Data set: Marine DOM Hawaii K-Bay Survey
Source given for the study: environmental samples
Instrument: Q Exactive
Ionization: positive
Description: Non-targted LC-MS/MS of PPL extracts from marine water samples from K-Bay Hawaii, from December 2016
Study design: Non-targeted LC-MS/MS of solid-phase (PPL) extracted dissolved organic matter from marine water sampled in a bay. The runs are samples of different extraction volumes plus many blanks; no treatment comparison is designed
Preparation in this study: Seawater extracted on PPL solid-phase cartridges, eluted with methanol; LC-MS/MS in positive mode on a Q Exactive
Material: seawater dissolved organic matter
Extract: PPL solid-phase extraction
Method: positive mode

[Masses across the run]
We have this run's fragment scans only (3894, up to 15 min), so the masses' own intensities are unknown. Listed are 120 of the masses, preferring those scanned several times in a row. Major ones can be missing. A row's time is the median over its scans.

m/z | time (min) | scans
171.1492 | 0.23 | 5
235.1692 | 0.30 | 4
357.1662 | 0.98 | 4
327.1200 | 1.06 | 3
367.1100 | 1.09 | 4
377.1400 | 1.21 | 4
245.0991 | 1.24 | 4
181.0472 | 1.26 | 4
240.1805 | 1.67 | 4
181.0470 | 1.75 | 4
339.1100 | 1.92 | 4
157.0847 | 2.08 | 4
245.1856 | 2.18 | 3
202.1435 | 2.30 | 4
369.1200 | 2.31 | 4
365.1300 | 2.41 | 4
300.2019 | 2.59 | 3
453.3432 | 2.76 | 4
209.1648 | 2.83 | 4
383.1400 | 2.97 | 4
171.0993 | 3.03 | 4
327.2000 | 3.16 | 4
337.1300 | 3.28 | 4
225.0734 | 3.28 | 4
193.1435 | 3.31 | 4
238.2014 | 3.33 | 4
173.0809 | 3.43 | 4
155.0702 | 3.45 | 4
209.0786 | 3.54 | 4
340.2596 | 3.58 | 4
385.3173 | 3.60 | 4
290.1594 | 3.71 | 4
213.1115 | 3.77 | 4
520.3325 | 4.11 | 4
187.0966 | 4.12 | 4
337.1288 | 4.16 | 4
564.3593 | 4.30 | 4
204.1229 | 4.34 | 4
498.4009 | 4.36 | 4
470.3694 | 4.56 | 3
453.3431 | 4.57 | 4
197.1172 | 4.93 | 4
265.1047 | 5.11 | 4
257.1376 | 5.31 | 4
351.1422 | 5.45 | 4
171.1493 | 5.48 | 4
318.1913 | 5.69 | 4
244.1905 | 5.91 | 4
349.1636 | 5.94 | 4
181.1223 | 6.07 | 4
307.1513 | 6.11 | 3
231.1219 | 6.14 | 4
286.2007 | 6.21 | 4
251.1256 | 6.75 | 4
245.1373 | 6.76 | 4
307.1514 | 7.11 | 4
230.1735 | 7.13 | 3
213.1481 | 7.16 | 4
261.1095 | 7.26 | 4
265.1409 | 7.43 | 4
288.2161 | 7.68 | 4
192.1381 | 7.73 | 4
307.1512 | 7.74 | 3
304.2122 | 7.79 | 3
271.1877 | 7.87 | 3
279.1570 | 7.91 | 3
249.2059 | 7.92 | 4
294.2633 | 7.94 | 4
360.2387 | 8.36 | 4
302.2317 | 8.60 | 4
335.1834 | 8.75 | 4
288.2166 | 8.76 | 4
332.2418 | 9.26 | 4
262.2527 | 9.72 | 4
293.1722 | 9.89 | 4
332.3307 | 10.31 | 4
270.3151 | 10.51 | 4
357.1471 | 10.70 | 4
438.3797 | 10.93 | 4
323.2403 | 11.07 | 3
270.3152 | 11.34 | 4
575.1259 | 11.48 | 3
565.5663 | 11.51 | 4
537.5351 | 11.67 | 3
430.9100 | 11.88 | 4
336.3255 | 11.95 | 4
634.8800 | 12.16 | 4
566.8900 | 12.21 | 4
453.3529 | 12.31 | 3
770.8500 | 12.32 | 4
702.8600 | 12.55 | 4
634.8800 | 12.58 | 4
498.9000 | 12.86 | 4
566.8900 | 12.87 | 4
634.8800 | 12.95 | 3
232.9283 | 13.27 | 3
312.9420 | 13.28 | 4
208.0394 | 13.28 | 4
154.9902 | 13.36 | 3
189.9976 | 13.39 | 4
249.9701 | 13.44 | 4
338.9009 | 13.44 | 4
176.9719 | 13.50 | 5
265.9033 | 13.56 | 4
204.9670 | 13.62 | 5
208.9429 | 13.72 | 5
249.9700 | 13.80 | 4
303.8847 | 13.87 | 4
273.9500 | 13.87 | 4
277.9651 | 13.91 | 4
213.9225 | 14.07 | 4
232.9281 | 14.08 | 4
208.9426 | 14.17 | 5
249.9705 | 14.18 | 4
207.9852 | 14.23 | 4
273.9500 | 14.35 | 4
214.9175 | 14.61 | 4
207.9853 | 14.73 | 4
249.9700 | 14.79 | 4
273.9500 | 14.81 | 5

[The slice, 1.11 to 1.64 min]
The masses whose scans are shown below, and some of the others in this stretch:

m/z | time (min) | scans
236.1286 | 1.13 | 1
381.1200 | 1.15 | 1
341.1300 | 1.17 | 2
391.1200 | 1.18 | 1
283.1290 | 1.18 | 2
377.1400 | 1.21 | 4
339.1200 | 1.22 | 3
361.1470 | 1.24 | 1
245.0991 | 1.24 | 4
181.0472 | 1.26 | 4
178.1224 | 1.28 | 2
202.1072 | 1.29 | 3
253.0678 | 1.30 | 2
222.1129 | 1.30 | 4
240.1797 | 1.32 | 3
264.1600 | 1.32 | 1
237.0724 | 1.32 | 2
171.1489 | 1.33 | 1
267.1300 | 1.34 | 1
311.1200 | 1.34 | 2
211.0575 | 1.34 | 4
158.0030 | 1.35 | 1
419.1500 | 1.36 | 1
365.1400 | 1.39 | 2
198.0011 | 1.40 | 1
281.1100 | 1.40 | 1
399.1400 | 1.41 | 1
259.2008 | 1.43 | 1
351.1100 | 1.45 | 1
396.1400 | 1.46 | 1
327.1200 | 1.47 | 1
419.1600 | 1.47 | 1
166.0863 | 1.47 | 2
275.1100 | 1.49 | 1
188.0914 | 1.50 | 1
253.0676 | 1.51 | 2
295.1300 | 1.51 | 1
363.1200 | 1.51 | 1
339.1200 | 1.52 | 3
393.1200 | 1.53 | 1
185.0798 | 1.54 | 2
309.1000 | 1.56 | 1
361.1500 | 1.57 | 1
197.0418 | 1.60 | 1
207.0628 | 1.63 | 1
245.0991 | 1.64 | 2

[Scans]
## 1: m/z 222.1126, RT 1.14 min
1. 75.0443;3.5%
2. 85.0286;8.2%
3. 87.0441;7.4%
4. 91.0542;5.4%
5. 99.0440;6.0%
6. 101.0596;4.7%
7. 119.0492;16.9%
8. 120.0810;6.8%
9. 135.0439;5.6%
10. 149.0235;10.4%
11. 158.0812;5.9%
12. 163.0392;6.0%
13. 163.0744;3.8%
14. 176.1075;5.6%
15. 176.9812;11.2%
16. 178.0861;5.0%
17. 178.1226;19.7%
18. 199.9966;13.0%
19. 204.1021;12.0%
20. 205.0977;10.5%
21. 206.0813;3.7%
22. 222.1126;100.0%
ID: Ion formula C12H16NO3+; adduct and structure open.
Fragment ions:
- 222.1126 C12H16NO3+ (precursor)
- 206.0813 C11H12NO3+
- 204.1021 C12H14NO2+
- 178.1226 C11H16NO+
- 178.0861 C10H12NO2+
- 176.1075 C11H14NO+
- 163.0392 C9H7O3+
- 158.0812 C7H12NO3+
- 149.0235 C8H5O3+
- 135.0439 C8H7O2+
- 120.0810 C8H10N+
- 119.0492 C8H7O+
- 101.0596 C5H9O2+
- 99.0440 C5H7O2+
- 91.0542 C7H7+
- 87.0441 C4H7O2+
- 85.0286 C4H5O2+
- 75.0443 C3H7O2+

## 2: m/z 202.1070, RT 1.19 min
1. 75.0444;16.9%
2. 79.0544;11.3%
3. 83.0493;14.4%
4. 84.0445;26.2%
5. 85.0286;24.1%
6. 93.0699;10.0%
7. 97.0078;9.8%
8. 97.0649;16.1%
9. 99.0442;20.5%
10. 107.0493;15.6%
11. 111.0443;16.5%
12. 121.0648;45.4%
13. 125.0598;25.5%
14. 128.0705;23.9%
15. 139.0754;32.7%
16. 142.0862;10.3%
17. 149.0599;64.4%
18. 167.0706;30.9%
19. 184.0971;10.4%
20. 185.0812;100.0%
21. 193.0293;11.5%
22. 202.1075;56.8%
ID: Ion formula C9H16NO4+; adduct and structure open.
Fragment ions:
- 202.1075 C9H16NO4+ (precursor)
- 185.0812 C9H13O4+
- 184.0971 C9H14NO3+
- 167.0706 C9H11O3+
- 149.0599 C9H9O2+
- 142.0862 C7H12NO2+
- 139.0754 C8H11O2+
- 128.0705 C6H10NO2+
- 125.0598 C7H9O2+
- 121.0648 C8H9O+
- 111.0443 C6H7O2+
- 107.0493 C7H7O+
- 99.0442 C5H7O2+
- 97.0649 C6H9O+
- 93.0699 C7H9+
- 85.0286 C4H5O2+
- 84.0445 C4H6NO+
- 83.0493 C5H7O+
- 79.0544 C6H7+
- 75.0444 C3H7O2+

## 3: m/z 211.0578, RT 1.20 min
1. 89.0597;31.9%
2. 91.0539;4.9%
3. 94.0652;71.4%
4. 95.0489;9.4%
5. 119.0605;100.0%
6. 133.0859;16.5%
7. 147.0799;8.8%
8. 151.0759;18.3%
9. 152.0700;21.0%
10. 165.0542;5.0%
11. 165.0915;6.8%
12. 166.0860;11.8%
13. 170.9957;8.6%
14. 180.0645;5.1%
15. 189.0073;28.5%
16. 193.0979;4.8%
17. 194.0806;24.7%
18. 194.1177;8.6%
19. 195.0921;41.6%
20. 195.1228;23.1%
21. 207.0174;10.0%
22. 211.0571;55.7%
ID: Small ions: 119.0605 C7H7N2+, 89.0597 C4H9O2+. No confident formula. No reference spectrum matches.

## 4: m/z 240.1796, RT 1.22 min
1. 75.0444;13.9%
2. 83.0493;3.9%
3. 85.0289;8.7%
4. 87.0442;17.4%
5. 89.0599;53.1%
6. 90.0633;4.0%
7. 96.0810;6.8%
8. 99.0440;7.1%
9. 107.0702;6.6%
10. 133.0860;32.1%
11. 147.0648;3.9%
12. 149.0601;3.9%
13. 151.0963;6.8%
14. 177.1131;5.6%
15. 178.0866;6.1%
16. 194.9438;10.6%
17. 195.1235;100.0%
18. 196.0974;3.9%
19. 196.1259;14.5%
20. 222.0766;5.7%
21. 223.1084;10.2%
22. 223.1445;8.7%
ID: C10H26NO5+; most likely C10H22O5 as [M+NH4]+. No structure assigned. A better scan would help confirm this.
Structure candidates for C10H22O5 [M+NH4]+, most likely first:
- 3,6,9,12-Tetraoxatetradecan-1-ol, CCOCCOCCOCCOCCO, p=0.39
- something else, p=0.61
Fragment ions:
- 195.1235 C8H19O5+
- 177.1131 C8H17O4+
- 151.0963 C6H15O4+
- 107.0702 C4H11O3+
- 99.0440 C5H7O2+
- 89.0599 C4H9O2+
- 87.0442 C4H7O2+
- 85.0289 C4H5O2+
- 75.0444 C3H7O2+

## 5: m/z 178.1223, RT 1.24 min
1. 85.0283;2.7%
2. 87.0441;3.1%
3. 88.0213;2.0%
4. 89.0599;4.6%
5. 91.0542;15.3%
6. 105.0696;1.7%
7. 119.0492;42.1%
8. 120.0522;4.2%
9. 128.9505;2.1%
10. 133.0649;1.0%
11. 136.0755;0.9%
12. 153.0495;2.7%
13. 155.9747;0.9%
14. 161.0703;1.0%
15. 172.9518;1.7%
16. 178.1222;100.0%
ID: Ion formula C11H16NO+; adduct and structure open.
Fragment ions:
- 178.1222 C11H16NO+ (precursor)
- 119.0492 C8H7O+
- 105.0696 C8H9+
- 91.0542 C7H7+

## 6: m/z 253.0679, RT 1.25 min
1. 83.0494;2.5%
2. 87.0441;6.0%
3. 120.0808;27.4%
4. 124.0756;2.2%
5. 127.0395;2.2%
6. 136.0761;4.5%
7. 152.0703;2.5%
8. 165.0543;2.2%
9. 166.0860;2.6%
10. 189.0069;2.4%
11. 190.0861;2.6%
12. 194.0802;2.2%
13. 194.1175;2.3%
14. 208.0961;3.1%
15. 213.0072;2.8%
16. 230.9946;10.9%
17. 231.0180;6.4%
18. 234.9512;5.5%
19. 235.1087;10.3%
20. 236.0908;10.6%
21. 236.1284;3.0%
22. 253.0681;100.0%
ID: Small ions: 127.0395 C6H7O3+, 87.0441 C4H7O2+, 83.0494 C5H7O+. No confident formula. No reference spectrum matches.

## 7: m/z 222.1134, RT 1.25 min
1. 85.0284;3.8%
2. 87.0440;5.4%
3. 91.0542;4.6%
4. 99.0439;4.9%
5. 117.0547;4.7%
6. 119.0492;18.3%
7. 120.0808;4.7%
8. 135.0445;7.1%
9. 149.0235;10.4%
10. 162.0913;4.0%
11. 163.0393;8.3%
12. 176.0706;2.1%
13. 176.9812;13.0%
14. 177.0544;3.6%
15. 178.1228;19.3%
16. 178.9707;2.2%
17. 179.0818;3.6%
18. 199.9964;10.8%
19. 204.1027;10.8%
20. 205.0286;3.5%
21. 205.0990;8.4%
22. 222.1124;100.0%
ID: Ion formula C12H16NO3+; adduct and structure open.
Fragment ions:
- 222.1124 C12H16NO3+ (precursor)
- 204.1027 C12H14NO2+
- 178.1228 C11H16NO+
- 177.0544 C10H9O3+
- 176.0706 C10H10NO2+
- 163.0393 C9H7O3+
- 162.0913 C10H12NO+
- 149.0235 C8H5O3+
- 135.0445 C8H7O2+
- 120.0808 C8H10N+
- 119.0492 C8H7O+
- 117.0547 C5H9O3+
- 99.0439 C5H7O2+
- 91.0542 C7H7+
- 87.0440 C4H7O2+
- 85.0284 C4H5O2+

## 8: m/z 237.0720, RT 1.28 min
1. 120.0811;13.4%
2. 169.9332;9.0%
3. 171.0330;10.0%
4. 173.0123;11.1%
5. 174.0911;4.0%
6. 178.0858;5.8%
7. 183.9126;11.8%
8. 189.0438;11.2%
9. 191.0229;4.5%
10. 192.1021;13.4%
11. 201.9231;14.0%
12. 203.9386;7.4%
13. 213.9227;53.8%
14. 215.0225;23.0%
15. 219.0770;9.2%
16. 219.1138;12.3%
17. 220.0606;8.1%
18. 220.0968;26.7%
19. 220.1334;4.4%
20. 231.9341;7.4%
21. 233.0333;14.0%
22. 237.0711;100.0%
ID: No confident formula. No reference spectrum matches.

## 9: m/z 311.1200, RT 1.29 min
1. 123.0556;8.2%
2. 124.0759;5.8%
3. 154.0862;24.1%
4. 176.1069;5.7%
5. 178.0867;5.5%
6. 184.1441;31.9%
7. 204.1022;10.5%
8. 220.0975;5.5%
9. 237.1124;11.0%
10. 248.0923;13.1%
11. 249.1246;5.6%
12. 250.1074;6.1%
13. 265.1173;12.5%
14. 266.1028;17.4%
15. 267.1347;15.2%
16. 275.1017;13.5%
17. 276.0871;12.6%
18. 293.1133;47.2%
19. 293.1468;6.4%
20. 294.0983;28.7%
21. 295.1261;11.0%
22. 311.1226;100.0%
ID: Small ions: 123.0556 C6H7N2O+. No confident formula. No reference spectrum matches.

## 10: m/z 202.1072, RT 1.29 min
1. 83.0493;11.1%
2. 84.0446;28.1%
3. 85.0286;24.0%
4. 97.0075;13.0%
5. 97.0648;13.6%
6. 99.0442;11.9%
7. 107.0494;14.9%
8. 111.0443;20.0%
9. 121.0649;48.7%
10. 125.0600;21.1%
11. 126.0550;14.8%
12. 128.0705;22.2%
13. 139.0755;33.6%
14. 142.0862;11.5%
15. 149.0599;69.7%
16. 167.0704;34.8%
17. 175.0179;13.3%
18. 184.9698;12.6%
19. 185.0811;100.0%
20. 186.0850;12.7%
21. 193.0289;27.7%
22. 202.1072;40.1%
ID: Ion formula C9H16NO4+; adduct and structure open.
Fragment ions:
- 202.1072 C9H16NO4+ (precursor)
- 185.0811 C9H13O4+
- 167.0704 C9H11O3+
- 149.0599 C9H9O2+
- 142.0862 C7H12NO2+
- 139.0755 C8H11O2+
- 128.0705 C6H10NO2+
- 126.0550 C6H8NO2+
- 125.0600 C7H9O2+
- 121.0649 C8H9O+
- 111.0443 C6H7O2+
- 107.0494 C7H7O+
- 99.0442 C5H7O2+
- 97.0648 C6H9O+
- 85.0286 C4H5O2+
- 84.0446 C4H6NO+
- 83.0493 C5H7O+

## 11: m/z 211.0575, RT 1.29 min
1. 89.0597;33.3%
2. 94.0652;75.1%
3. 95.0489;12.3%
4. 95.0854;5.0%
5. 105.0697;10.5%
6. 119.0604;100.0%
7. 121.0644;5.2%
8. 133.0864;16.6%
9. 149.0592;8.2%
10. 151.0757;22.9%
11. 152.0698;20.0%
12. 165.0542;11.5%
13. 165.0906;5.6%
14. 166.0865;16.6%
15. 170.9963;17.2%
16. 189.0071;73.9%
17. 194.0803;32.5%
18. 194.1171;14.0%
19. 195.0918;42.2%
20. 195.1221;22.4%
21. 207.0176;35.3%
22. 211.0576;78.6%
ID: Small ions: 119.0604 C7H7N2+, 89.0597 C4H9O2+. No confident formula. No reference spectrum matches.

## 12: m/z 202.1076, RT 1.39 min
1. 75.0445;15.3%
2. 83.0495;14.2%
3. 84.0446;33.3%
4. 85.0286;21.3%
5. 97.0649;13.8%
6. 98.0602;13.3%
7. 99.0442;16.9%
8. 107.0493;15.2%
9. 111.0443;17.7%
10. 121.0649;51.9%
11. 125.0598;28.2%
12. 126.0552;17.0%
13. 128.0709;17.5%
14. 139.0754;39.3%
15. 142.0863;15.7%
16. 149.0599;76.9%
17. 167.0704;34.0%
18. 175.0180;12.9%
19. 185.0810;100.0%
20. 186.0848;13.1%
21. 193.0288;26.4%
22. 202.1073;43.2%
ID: Ion formula C9H16NO4+; adduct and structure open.
Fragment ions:
- 202.1073 C9H16NO4+ (precursor)
- 185.0810 C9H13O4+
- 167.0704 C9H11O3+
- 149.0599 C9H9O2+
- 142.0863 C7H12NO2+
- 139.0754 C8H11O2+
- 128.0709 C6H10NO2+
- 126.0552 C6H8NO2+
- 125.0598 C7H9O2+
- 121.0649 C8H9O+
- 111.0443 C6H7O2+
- 107.0493 C7H7O+
- 99.0442 C5H7O2+
- 98.0602 C5H8NO+
- 97.0649 C6H9O+
- 85.0286 C4H5O2+
- 84.0446 C4H6NO+
- 83.0495 C5H7O+
- 75.0445 C3H7O2+

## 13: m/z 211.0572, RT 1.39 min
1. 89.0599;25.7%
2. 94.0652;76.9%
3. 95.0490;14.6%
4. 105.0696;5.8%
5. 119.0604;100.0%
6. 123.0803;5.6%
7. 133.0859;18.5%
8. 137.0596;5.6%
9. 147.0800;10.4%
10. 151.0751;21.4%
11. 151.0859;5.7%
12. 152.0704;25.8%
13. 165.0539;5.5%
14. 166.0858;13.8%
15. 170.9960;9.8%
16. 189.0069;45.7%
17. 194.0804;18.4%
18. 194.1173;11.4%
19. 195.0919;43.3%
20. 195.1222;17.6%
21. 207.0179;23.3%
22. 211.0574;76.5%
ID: Small ions: 119.0604 C7H7N2+, 89.0599 C4H9O2+. No confident formula. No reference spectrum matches.

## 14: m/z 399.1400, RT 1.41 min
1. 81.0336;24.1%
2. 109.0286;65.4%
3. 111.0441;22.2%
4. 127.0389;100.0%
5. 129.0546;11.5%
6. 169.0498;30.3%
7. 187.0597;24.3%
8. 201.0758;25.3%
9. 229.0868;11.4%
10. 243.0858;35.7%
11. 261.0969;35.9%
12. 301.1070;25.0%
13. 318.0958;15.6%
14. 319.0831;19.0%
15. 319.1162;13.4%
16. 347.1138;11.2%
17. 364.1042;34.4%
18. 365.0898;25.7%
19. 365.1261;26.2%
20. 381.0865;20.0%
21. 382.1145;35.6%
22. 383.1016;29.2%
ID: Tentatively CC(=O)OCC1OC(n2ccnc2)C(OC(C)=O)C(OC(C)=O)C1OC(C)=O (C17H22N2O9, [M+H]+).
Structure candidates, most likely first:
- CC(=O)OCC1OC(n2ccnc2)C(OC(C)=O)C(OC(C)=O)C1OC(C)=O as [M+H]+, p=0.51
- N#CC(OC1OC(COC(=O)CC(=O)O)C(O)C(O)C1O)c1ccccc1 as [M+NH4]+, p=0.07
- something else, p=0.42
Fragment ions:
- 382.1145 C17H20NO9+
- 364.1042 C17H18NO8+
- 319.0831 C16H15O7+
- 318.0958 C16H16NO6+
- 261.0969 C11H17O7+
- 243.0858 C11H15O6+
- 229.0868 C14H13O3+
- 201.0758 C9H13O5+
- 187.0597 C8H11O5+
- 169.0498 C8H9O4+
- 129.0546 C6H9O3+
- 127.0389 C6H7O3+
- 111.0441 C6H7O2+
- 109.0286 C6H5O2+
- 81.0336 C5H5O+

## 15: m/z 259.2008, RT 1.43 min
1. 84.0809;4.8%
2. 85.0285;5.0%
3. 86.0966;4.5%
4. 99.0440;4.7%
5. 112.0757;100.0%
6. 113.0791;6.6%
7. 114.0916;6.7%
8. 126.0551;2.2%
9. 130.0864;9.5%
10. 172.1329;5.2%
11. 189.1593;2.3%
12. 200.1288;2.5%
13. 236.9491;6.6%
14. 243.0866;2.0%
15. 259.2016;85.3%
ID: Ion formula C13H27N2O3+; adduct and structure open.
Fragment ions:
- 259.2016 C13H27N2O3+ (precursor)
- 172.1329 C9H18NO2+
- 130.0864 C6H12NO2+
- 114.0916 C6H12NO+
- 112.0757 C6H10NO+
- 99.0440 C5H7O2+
- 86.0966 C5H12N+
- 85.0285 C4H5O2+
- 84.0809 C5H10N+

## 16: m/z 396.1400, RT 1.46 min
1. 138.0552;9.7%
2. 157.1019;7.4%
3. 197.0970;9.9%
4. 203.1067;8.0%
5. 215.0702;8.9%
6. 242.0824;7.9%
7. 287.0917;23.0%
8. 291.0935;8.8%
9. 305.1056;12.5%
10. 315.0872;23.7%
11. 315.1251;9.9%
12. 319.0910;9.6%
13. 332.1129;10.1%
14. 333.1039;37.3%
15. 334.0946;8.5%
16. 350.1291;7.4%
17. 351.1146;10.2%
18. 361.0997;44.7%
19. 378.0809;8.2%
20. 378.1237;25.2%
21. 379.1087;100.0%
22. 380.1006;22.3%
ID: Small ions: 157.1019 C12H13+, 138.0552 C7H8NO2+. No confident formula. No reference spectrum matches.

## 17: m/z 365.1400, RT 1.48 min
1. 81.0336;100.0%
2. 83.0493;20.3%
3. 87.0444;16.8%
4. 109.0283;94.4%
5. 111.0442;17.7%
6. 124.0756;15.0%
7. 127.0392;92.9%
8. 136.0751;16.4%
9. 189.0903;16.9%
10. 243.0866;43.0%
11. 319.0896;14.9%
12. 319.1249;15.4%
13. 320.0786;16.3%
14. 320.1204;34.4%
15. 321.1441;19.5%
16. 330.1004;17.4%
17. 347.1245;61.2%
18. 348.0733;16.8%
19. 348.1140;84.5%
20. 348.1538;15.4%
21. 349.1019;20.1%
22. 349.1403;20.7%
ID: Mass differences fit NH3 to 348.1140. Small ions: 127.0392 C6H7O3+, 87.0444 C4H7O2+, 83.0493 C5H7O+. No confident formula. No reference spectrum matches.

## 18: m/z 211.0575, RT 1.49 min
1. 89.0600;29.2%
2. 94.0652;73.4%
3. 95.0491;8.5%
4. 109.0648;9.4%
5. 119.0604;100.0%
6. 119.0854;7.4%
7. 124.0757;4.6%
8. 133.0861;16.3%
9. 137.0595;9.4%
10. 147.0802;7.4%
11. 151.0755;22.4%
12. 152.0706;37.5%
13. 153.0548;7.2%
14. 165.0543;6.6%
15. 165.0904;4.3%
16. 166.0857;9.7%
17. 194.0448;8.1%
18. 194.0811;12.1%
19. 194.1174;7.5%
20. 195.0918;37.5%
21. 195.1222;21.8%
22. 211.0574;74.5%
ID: Small ions: 119.0604 C7H7N2+, 89.0600 C4H9O2+. No confident formula. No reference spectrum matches.

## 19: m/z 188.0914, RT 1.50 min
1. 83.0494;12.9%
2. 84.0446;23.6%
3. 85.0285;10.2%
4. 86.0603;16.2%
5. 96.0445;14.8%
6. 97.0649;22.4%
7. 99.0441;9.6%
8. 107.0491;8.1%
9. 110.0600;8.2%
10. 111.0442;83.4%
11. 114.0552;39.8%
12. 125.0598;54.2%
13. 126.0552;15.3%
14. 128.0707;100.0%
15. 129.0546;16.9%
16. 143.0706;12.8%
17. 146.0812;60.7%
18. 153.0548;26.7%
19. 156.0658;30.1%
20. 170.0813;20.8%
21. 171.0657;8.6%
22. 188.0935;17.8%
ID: Ion formula C8H14NO4+; adduct and structure open.
Fragment ions:
- 188.0935 C8H14NO4+ (precursor)
- 171.0657 C8H11O4+
- 170.0813 C8H12NO3+
- 156.0658 C7H10NO3+
- 153.0548 C8H9O3+
- 146.0812 C6H12NO3+
- 143.0706 C7H11O3+
- 129.0546 C6H9O3+
- 128.0707 C6H10NO2+
- 126.0552 C6H8NO2+
- 125.0598 C7H9O2+
- 114.0552 C5H8NO2+
- 111.0442 C6H7O2+
- 110.0600 C6H8NO+
- 107.0491 C7H7O+
- 99.0441 C5H7O2+
- 97.0649 C6H9O+
- 96.0445 C5H6NO+
- 86.0603 C4H8NO+
- 85.0285 C4H5O2+
- 84.0446 C4H6NO+
- 83.0494 C5H7O+

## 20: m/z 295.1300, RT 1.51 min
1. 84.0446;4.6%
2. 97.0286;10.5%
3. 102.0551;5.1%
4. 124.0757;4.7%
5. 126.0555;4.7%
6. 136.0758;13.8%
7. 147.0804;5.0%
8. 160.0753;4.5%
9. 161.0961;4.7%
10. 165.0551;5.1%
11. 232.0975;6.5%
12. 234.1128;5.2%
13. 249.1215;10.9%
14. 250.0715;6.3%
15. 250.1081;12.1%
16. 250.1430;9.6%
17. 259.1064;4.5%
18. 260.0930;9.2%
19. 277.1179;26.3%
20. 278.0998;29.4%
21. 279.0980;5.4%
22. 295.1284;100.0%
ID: C14H19N2O5+; most likely C14H18N2O5 as [M+H]+. No structure assigned.
Fragment ions:
- 295.1284 C14H19N2O5+ (precursor)
- 279.0980 C13H15N2O5+
- 277.1179 C14H17N2O4+
- 260.0930 C14H14NO4+
- 259.1064 C14H15N2O3+
- 250.1081 C13H16NO4+
- 250.0715 C12H12NO5+
- 234.1128 C13H16NO3+
- 232.0975 C13H14NO3+
- 165.0551 C9H9O3+
- 161.0961 C11H13O+
- 160.0753 C10H10NO+
- 147.0804 C10H11O+
- 136.0758 C8H10NO+
- 126.0555 C6H8NO2+
- 124.0757 C7H10NO+
- 102.0551 C4H8NO2+
- 97.0286 C5H5O2+
- 84.0446 C4H6NO+

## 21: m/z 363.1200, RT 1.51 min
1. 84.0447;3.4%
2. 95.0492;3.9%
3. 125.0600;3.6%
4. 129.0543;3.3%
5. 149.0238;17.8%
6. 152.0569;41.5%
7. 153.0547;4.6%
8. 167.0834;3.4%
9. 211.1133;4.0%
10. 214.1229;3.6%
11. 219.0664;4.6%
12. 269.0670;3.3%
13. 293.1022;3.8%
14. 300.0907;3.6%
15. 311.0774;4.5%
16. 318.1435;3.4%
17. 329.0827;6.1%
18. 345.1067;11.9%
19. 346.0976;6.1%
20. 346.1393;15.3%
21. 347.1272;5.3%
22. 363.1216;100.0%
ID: Small ions: 125.0600 C7H9O2+, 84.0447 C4H6NO+. No confident formula. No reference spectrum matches.

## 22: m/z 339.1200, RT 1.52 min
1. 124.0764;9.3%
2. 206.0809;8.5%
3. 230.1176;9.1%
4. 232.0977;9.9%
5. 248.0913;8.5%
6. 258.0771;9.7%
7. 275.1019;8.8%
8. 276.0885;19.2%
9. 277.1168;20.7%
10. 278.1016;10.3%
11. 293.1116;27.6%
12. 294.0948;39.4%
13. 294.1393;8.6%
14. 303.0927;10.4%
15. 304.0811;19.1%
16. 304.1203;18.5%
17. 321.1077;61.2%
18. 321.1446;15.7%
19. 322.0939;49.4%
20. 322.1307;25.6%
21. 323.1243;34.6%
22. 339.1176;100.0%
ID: Mass differences fit NH3 to 322.0939. Small ions: 124.0764 C7H10NO+. No confident formula. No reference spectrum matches.

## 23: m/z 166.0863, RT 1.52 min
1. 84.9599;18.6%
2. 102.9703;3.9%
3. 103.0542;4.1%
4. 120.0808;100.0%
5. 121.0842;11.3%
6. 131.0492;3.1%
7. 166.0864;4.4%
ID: Ion formula C9H12NO2+; adduct and structure open.
Fragment ions:
- 166.0864 C9H12NO2+ (precursor)
- 120.0808 C8H10N+
- 103.0542 C8H7+

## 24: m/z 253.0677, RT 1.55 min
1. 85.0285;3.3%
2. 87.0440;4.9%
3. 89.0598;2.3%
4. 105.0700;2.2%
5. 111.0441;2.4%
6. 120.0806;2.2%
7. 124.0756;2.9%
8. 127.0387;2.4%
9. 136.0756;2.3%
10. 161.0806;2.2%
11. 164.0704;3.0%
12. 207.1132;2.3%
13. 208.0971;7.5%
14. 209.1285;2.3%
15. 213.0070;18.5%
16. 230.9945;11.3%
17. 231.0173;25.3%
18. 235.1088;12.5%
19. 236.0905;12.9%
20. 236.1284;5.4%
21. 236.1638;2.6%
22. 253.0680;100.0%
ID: Ion formula probably C10H14NaO6+. Another ion of the same compound would help confirm this.

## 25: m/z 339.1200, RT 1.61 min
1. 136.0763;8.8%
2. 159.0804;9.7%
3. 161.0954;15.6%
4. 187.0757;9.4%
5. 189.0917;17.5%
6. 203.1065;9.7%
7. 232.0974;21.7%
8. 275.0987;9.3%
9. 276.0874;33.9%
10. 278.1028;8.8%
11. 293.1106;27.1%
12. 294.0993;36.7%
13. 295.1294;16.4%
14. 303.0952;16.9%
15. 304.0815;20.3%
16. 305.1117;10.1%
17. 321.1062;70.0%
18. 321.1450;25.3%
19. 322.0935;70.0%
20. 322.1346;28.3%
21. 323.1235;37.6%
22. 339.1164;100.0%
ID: Mass differences fit NH3 to 322.0935, CO2 to 295.1294, CH3NO to 294.0993. Small ions: 136.0763 C8H10NO+. No confident formula. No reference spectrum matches.

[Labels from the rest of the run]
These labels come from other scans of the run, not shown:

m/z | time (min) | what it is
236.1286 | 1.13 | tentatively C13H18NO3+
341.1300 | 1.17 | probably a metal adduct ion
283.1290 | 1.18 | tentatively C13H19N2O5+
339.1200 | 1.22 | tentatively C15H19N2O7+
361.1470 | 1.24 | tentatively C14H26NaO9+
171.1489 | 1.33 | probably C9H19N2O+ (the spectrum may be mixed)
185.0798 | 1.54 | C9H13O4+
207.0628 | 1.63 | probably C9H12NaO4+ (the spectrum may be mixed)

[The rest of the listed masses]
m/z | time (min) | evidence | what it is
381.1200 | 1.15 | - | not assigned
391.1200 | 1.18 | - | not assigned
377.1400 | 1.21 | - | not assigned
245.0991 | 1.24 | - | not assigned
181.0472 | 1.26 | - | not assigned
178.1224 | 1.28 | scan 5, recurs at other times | C11H16NO+ (perhaps background, or a peak's tail)
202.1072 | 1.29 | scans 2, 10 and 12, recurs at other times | C9H16NO4+ (perhaps background, or a peak's tail)
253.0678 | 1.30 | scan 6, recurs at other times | not assigned (perhaps background, or a peak's tail)
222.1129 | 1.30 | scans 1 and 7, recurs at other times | C12H16NO3+ (perhaps background, or a peak's tail)
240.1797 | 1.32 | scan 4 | probably C10H22O5 [M+NH4]+
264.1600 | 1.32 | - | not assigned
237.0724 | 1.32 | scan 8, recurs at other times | not assigned (perhaps background, or a peak's tail)
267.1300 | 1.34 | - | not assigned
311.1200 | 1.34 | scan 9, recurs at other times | not assigned (perhaps background, or a peak's tail)
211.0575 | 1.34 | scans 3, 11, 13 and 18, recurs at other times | not assigned (perhaps background, or a peak's tail)
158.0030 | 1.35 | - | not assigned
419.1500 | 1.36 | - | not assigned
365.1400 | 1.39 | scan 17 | not assigned
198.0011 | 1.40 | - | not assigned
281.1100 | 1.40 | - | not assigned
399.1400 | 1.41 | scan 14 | tentatively CC(=O)OCC1OC(n2ccnc2)C(OC(C)=O)C(OC(C)=O)C1OC(C)=O, C17H22N2O9 [M+H]+
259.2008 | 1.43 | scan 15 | C13H27N2O3+
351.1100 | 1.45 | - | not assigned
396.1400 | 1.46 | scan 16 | not assigned
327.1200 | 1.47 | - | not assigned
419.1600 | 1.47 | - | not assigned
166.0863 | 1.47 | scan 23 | C9H12NO2+
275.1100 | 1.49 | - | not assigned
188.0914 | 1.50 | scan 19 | C8H14NO4+
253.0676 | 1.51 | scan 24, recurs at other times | tentatively C10H14NaO6+ (perhaps background, or a peak's tail)
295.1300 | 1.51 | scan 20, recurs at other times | probably C14H18N2O5 [M+H]+ (perhaps background, or a peak's tail)
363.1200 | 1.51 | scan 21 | not assigned
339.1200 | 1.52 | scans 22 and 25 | not assigned
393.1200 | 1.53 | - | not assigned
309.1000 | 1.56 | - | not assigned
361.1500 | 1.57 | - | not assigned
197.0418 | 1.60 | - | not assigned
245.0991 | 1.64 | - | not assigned